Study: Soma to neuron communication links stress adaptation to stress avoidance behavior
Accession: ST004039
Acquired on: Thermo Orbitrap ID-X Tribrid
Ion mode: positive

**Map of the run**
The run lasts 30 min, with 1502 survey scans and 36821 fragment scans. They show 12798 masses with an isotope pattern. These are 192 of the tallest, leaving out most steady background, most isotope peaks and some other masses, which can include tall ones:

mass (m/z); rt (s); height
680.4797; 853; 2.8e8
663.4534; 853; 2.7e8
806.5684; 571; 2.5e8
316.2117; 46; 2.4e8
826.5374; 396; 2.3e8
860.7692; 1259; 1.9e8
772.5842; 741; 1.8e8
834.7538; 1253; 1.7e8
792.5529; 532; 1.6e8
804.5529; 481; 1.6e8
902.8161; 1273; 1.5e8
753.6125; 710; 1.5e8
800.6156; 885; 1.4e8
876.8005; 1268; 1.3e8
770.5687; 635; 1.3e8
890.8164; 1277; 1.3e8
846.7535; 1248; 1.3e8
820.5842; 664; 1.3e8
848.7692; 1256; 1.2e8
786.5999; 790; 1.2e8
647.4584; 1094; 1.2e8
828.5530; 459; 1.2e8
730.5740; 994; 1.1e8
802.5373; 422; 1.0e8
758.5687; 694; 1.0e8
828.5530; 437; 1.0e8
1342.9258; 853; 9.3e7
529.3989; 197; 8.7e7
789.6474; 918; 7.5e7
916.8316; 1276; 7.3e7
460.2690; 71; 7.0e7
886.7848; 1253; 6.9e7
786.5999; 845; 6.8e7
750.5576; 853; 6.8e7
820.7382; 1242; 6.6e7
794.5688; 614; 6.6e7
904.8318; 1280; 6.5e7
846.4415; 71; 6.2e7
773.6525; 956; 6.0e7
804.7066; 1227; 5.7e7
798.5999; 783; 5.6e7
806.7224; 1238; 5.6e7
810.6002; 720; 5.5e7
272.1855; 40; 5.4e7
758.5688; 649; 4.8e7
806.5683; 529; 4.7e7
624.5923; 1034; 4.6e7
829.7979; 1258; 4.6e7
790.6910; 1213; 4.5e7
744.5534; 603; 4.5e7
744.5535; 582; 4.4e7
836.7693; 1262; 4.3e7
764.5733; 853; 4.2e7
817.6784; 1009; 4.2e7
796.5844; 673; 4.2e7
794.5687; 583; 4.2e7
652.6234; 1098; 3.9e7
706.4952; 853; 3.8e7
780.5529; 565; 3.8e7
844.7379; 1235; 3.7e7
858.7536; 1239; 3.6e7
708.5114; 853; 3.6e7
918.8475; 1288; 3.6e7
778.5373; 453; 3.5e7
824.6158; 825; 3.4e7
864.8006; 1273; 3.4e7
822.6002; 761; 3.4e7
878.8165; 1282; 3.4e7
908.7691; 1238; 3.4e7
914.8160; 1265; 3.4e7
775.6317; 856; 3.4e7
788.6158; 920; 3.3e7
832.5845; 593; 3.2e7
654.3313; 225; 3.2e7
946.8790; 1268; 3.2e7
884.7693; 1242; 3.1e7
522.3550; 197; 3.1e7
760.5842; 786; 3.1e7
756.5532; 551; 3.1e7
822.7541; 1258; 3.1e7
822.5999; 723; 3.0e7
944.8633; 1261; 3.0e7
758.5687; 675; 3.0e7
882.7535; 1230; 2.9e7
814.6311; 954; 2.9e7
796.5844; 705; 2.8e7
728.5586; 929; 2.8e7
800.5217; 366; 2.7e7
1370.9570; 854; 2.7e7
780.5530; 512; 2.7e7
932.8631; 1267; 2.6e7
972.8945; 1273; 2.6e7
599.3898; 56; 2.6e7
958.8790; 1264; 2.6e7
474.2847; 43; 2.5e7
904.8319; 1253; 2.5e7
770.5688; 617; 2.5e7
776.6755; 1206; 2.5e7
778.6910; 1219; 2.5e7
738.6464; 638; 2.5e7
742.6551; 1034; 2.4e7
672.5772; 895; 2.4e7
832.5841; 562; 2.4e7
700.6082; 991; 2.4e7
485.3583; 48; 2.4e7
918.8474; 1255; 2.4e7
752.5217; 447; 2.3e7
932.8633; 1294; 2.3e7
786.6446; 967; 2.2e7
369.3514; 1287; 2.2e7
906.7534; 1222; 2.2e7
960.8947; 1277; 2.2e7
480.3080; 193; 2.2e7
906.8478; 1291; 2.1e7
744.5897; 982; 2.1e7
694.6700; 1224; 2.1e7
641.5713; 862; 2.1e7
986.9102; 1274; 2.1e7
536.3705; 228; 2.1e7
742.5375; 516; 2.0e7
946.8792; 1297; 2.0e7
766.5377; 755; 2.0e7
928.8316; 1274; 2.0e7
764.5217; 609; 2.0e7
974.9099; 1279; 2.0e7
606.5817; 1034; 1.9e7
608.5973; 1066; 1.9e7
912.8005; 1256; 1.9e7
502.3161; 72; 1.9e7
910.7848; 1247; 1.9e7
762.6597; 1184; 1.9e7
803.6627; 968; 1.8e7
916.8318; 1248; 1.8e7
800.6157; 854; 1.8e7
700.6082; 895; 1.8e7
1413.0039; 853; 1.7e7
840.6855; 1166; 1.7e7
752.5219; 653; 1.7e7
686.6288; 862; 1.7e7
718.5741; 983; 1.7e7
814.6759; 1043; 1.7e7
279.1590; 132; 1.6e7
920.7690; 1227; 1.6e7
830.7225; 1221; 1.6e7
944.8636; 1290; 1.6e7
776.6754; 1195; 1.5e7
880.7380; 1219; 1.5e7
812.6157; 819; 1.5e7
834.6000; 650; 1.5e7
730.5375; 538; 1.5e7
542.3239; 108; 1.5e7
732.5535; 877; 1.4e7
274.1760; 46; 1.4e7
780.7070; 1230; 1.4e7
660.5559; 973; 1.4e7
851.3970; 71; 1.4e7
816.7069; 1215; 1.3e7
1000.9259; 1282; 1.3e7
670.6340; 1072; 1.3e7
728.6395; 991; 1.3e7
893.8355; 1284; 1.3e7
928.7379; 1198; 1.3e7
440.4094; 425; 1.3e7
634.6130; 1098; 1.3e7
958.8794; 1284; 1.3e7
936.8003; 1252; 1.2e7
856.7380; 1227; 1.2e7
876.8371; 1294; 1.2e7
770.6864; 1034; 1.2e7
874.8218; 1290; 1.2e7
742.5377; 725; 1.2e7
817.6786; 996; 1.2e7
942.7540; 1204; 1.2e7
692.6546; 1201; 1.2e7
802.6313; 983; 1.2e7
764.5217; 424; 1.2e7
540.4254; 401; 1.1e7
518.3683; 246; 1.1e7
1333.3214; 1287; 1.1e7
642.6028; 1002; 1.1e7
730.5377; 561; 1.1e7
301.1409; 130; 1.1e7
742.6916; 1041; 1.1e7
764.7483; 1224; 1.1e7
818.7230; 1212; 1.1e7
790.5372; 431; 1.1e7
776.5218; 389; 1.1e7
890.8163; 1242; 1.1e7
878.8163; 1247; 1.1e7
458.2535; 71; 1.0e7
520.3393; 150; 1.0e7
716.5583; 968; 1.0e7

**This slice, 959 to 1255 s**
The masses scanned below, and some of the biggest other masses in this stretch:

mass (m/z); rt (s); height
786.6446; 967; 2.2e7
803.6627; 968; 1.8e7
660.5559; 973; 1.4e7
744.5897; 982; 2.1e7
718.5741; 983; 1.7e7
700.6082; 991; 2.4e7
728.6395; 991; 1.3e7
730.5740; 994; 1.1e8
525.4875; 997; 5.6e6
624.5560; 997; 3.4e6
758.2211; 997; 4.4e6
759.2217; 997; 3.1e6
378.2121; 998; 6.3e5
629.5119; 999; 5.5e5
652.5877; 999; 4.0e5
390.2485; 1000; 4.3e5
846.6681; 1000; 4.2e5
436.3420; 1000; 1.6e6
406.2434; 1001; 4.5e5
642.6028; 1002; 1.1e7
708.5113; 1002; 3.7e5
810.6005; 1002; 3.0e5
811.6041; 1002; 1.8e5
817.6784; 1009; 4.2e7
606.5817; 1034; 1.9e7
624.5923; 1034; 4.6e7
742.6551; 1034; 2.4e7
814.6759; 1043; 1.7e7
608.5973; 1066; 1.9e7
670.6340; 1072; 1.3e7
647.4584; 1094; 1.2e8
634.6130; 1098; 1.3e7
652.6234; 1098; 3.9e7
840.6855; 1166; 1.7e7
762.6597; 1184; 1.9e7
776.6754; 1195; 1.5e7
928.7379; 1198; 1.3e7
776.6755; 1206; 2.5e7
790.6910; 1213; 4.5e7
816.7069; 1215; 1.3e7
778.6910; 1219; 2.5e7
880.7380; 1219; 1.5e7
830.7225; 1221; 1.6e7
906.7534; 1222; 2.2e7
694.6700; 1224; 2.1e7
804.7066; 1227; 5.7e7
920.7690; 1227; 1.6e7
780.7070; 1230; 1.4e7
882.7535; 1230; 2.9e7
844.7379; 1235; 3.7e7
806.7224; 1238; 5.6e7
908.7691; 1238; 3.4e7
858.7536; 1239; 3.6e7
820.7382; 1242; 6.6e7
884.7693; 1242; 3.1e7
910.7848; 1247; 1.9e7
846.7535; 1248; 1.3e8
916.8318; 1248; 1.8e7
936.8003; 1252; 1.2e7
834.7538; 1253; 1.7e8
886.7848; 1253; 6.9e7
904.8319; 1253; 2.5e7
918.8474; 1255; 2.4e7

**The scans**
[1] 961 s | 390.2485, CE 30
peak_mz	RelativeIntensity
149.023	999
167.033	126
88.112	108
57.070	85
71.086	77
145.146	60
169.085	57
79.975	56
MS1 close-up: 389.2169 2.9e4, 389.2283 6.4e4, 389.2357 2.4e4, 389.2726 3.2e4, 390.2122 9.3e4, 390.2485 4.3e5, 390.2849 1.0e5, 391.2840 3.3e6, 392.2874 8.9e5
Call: Fragments with one fitting formula: 88.112 C5H14N+, 71.086 C5H11+, 57.070 C4H9+.

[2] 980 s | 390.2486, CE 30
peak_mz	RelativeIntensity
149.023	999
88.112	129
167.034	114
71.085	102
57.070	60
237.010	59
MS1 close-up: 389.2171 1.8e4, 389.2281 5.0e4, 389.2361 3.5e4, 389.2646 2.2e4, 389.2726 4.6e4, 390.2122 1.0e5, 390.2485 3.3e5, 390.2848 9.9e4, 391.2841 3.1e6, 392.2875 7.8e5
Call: Fragments with one fitting formula: 88.112 C5H14N+, 71.085 C5H11+, 57.070 C4H9+.

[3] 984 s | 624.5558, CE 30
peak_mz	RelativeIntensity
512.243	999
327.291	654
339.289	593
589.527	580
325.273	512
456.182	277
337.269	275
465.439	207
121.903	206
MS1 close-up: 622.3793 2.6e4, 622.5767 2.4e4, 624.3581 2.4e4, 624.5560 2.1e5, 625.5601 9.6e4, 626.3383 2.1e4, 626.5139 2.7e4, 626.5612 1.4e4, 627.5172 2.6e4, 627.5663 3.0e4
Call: The ion is C38H74NO5+.

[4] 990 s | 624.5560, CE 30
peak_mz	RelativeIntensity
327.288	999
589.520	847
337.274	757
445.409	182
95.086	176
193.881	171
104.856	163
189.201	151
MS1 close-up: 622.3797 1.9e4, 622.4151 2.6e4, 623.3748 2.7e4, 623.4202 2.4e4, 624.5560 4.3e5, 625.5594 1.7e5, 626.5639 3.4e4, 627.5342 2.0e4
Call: [M+NH4]+ of DG 17:0_18:2, C38H70O5 (rule-based lipid annotation). Chain lengths come from the fragments; sn-positions and double-bond positions are open.
Fragment ions:
- 95.086 C7H11+
- 589.520 C38H69O4+

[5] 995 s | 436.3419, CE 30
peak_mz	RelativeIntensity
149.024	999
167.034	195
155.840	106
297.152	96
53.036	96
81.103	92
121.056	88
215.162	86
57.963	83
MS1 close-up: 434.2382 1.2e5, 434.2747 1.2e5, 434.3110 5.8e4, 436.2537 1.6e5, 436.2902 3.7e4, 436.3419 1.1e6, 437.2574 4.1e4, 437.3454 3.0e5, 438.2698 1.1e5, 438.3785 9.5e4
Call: Tentative composition C26H46NO4+.
Fragment ions:
- 149.024 C8H5O3+
- 167.034 C8H7O4+
Chance of each structure for C26H42O4 [M+NH4]+:
- Dinonyl phthalate, CCCCCCCCCOC(=O)c1ccccc1C(=O)OCCCCCCCCC 0.16
- bis(2-ethylheptyl) benzene-1,2-dicarboxylate, CCCCCC(CC)COC(=O)c1ccccc1C(=O)OCC(CC)CCCCC 0.05
- Octyl decyl phthalate, CCCCCCCCCCOC(=O)c1ccccc1C(=O)OCCCCCCCC 0.04
- 2-octadecoxycarbonylbenzoic acid, CCCCCCCCCCCCCCCCCCOC(=O)c1ccccc1C(=O)O 0.04
- other 0.71

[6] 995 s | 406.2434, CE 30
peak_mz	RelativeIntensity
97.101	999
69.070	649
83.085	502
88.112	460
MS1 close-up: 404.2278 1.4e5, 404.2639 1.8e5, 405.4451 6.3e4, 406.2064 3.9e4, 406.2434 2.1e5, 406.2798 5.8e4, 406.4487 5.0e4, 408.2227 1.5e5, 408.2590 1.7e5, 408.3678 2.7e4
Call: Tentative composition C19H36NO8+. This scan alone may not settle the call. The spectrum may be mixed.
Fragment ions:
- 69.070 C5H9+
- 83.085 C6H11+
- 97.101 C7H13+

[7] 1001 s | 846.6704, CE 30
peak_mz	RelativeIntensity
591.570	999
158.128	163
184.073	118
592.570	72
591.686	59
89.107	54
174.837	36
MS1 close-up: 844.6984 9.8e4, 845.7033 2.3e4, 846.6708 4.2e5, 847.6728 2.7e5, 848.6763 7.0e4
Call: Fragments with one fitting formula: 158.128 C7H16N3O+, 89.107 C4H13N2+.

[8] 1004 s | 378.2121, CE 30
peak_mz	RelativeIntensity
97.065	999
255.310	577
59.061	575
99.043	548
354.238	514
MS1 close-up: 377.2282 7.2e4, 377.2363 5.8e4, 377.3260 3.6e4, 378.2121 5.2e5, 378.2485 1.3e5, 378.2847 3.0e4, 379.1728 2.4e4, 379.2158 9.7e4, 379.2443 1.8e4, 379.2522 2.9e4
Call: Tentative composition C17H32NO8+. This scan alone may not settle the call. Much of the strong signal is not assigned to this ion.

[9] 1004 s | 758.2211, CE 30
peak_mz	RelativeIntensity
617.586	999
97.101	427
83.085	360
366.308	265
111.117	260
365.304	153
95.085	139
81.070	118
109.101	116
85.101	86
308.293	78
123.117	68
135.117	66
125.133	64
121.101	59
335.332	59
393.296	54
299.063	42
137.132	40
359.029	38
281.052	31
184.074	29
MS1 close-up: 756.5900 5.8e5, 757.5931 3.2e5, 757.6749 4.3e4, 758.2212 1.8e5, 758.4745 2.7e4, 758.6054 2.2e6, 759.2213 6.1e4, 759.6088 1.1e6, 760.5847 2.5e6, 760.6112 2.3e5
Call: Likely siloxane background ion. This scan alone may not settle the call. The spectrum may be mixed.

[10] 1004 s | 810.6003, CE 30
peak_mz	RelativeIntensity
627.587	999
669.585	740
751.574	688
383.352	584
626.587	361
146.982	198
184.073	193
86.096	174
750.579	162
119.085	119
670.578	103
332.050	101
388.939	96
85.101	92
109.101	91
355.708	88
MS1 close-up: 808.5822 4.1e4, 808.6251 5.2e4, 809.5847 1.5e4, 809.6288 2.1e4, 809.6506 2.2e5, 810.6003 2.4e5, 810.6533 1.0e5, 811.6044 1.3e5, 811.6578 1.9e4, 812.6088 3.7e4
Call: The ion is C46H85NO8P+.

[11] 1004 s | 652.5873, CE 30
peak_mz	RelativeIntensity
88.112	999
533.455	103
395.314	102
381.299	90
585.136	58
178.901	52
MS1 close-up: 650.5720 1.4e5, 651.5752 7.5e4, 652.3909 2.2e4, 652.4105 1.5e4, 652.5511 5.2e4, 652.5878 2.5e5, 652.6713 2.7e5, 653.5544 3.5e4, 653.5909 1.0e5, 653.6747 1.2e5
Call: Candidate ion formulas, none certain: C40H78NO5+, score 0.83. If C40H78NO5+: fragment formulas: 395.314 C24H43O4+, 381.299 C23H41O4+. The spectrum may be mixed.

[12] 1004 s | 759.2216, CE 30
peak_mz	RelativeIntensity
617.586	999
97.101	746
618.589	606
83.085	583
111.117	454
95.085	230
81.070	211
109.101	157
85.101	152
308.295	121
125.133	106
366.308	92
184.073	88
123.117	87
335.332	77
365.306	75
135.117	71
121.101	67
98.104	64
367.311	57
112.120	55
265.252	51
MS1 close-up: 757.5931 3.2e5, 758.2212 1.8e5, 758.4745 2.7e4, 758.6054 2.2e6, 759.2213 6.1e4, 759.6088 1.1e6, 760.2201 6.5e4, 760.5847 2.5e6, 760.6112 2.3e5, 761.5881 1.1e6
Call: Likely siloxane background ion. This scan alone may not settle the call. The spectrum may be mixed.

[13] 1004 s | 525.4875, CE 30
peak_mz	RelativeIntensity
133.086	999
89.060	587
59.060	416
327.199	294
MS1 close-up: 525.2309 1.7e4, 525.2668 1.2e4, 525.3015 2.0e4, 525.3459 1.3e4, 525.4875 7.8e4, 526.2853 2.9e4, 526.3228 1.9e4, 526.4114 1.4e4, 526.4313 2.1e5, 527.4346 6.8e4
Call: Tentative composition C33H65O4+. This scan alone may not settle the call. The spectrum may be mixed.

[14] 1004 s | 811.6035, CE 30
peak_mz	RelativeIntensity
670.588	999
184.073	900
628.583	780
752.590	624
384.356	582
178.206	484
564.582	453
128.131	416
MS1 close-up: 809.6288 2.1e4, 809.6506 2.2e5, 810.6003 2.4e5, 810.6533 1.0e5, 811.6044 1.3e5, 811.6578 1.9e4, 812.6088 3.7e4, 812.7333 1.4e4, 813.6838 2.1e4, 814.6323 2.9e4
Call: The ion is C46H85NO8P+. What was isolated is the M+1 isotope of that ion.

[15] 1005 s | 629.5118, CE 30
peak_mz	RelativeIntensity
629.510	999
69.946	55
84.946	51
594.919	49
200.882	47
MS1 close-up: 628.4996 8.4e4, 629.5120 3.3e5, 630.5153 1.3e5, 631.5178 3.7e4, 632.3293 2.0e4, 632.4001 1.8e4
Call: This mass peaks at the same time as that of scan 4, and together they fit one molecule, C38H70O5, as [M+NH4]+ there and [M+Na]+ here. So this ion is probably C38H70NaO5+.

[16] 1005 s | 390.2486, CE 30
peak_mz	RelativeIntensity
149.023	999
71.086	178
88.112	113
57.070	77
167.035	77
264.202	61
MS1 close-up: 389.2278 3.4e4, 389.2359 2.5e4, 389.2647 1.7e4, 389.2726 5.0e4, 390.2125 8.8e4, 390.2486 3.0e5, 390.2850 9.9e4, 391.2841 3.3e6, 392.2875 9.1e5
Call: Fragments with one fitting formula: 88.112 C5H14N+, 71.086 C5H11+, 57.070 C4H9+.

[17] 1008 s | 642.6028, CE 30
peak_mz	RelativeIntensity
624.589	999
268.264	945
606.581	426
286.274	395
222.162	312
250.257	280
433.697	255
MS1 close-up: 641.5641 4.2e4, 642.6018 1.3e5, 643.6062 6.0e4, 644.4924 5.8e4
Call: The ion is C39H80NO5+.

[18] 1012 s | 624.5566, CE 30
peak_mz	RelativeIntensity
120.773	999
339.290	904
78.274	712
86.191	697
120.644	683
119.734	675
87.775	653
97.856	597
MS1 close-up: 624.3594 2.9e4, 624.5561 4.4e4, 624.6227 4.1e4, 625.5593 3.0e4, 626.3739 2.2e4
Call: Tentative composition C38H74NO5+. This scan alone may not settle the call. Much of the strong signal is not assigned to this ion. The spectrum may be mixed.

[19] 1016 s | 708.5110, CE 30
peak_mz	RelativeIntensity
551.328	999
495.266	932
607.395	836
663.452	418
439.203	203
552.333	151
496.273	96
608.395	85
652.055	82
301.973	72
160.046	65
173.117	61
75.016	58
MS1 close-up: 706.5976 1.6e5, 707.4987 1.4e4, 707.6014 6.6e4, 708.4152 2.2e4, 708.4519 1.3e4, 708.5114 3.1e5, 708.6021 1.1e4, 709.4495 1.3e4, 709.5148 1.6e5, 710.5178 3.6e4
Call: Mass differences fit C2H7N to 663.452. Fragments with one fitting formula: 173.117 C9H17O3+.

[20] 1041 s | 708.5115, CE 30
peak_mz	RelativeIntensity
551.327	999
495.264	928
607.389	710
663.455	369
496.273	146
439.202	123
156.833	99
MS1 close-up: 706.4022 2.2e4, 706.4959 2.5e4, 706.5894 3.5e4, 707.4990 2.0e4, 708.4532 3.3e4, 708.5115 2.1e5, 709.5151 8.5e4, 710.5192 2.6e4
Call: Candidate ion formulas, none certain: C44H71NO4P+, score 0.29.

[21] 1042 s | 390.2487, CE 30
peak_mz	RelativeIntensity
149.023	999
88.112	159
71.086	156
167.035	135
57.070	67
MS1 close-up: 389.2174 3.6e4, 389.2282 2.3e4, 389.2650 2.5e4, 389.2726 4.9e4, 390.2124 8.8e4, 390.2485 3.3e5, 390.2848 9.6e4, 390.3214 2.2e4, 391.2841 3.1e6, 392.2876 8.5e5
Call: Fragments with one fitting formula: 88.112 C5H14N+, 71.086 C5H11+, 57.070 C4H9+.

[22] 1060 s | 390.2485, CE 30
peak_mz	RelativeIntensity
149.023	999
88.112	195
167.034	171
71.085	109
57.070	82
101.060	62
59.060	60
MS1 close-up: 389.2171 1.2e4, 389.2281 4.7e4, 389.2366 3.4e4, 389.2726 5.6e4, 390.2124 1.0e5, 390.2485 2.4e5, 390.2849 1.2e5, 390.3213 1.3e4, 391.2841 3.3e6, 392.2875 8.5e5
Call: Fragments with one fitting formula: 101.060 C5H9O2+, 88.112 C5H14N+, 71.085 C5H11+, 59.060 C2H7N2+, 57.070 C4H9+.

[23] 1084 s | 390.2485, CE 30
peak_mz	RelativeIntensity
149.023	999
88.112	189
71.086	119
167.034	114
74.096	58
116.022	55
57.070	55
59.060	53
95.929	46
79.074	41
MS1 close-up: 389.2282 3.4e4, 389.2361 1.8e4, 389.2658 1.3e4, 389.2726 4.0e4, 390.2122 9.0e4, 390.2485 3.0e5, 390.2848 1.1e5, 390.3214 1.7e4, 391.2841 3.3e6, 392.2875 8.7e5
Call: Fragments with one fitting formula: 88.112 C5H14N+, 74.096 C4H12N+, 71.086 C5H11+, 59.060 C2H7N2+, 57.070 C4H9+.

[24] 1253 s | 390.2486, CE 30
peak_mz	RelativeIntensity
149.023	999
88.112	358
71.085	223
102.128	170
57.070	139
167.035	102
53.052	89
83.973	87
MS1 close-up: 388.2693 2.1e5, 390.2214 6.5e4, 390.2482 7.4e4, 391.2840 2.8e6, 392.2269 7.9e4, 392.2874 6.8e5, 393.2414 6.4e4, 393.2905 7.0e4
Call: Fragments with one fitting formula: 102.128 C6H16N+, 88.112 C5H14N+, 71.085 C5H11+, 57.070 C4H9+.

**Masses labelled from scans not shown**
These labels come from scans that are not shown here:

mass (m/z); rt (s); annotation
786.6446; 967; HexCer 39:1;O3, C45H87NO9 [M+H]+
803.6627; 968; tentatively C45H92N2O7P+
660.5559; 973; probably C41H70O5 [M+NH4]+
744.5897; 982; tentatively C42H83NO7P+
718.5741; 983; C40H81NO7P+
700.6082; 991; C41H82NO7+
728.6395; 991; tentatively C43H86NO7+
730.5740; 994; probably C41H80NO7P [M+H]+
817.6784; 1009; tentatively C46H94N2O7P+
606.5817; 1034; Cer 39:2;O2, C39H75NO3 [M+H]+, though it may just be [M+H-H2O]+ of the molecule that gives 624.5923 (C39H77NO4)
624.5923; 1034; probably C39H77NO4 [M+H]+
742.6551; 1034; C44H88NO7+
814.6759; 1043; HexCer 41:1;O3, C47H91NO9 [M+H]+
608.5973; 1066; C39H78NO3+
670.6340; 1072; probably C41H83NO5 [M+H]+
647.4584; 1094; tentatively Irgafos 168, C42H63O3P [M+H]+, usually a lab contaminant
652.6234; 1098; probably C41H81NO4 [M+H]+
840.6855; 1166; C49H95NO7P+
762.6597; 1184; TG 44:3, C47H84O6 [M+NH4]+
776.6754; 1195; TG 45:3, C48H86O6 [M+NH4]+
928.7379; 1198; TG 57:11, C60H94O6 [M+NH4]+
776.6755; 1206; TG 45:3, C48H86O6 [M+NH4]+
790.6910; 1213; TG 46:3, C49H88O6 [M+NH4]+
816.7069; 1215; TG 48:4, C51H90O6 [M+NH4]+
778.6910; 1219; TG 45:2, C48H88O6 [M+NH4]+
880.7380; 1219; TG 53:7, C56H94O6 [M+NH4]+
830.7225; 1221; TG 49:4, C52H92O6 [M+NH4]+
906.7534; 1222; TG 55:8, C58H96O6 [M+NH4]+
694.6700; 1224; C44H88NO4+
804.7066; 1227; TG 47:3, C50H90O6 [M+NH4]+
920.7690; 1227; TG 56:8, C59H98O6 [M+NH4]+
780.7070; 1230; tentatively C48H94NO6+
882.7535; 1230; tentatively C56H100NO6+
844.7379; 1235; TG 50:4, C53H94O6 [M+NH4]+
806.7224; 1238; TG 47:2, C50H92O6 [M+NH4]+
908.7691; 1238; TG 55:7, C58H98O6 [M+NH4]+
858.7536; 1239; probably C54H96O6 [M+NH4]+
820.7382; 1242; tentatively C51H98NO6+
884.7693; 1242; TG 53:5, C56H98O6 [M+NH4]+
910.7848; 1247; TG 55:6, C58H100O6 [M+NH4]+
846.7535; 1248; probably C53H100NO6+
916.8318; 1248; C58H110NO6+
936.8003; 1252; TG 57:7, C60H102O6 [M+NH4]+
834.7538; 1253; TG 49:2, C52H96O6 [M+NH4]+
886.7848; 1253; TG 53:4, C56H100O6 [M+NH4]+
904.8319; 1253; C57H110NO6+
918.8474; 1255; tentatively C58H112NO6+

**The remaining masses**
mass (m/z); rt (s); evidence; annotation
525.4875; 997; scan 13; tentatively C33H65O4+ (the spectrum may be mixed)
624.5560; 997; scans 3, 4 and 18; DG 17:0_18:2, C38H70O5 [M+NH4]+
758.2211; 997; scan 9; probably a siloxane background ion
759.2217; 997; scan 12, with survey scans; probably an isotope peak of 758.2211
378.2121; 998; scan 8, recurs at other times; tentatively C17H32NO8+ (the spectrum may be mixed) (perhaps background, or a peak's tail)
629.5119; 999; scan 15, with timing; probably [M+Na]+ of the molecule that gives 624.5560 (DG 17:0_18:2)
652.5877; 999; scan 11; unknown
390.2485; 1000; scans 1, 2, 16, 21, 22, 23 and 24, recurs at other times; unknown (perhaps background, or a peak's tail)
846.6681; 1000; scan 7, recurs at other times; unknown (perhaps background, or a peak's tail)
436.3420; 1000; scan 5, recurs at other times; tentatively C26H46NO4+ (perhaps background, or a peak's tail)
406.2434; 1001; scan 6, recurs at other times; tentatively C19H36NO8+ (the spectrum may be mixed) (perhaps background, or a peak's tail)
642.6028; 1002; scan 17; probably C39H80NO5+
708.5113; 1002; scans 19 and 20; unknown
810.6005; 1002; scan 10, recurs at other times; probably C46H85NO8P+ (perhaps background, or a peak's tail)
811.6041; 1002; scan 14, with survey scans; probably an isotope peak of 810.6005
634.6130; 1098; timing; probably [M+H-H2O]+ of the molecule that gives 652.6234 (C41H81NO4)

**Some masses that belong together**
- At 997 s, 2 masses probably come from one molecule, DG 17:0_18:2 (C38H70O5): 624.5560 [M+NH4]+ and 629.5119 [M+Na]+.
- At 1098 s, 2 masses probably come from one molecule, C41H81NO4: 652.6234 [M+H]+ and 634.6130 [M+H-H2O]+.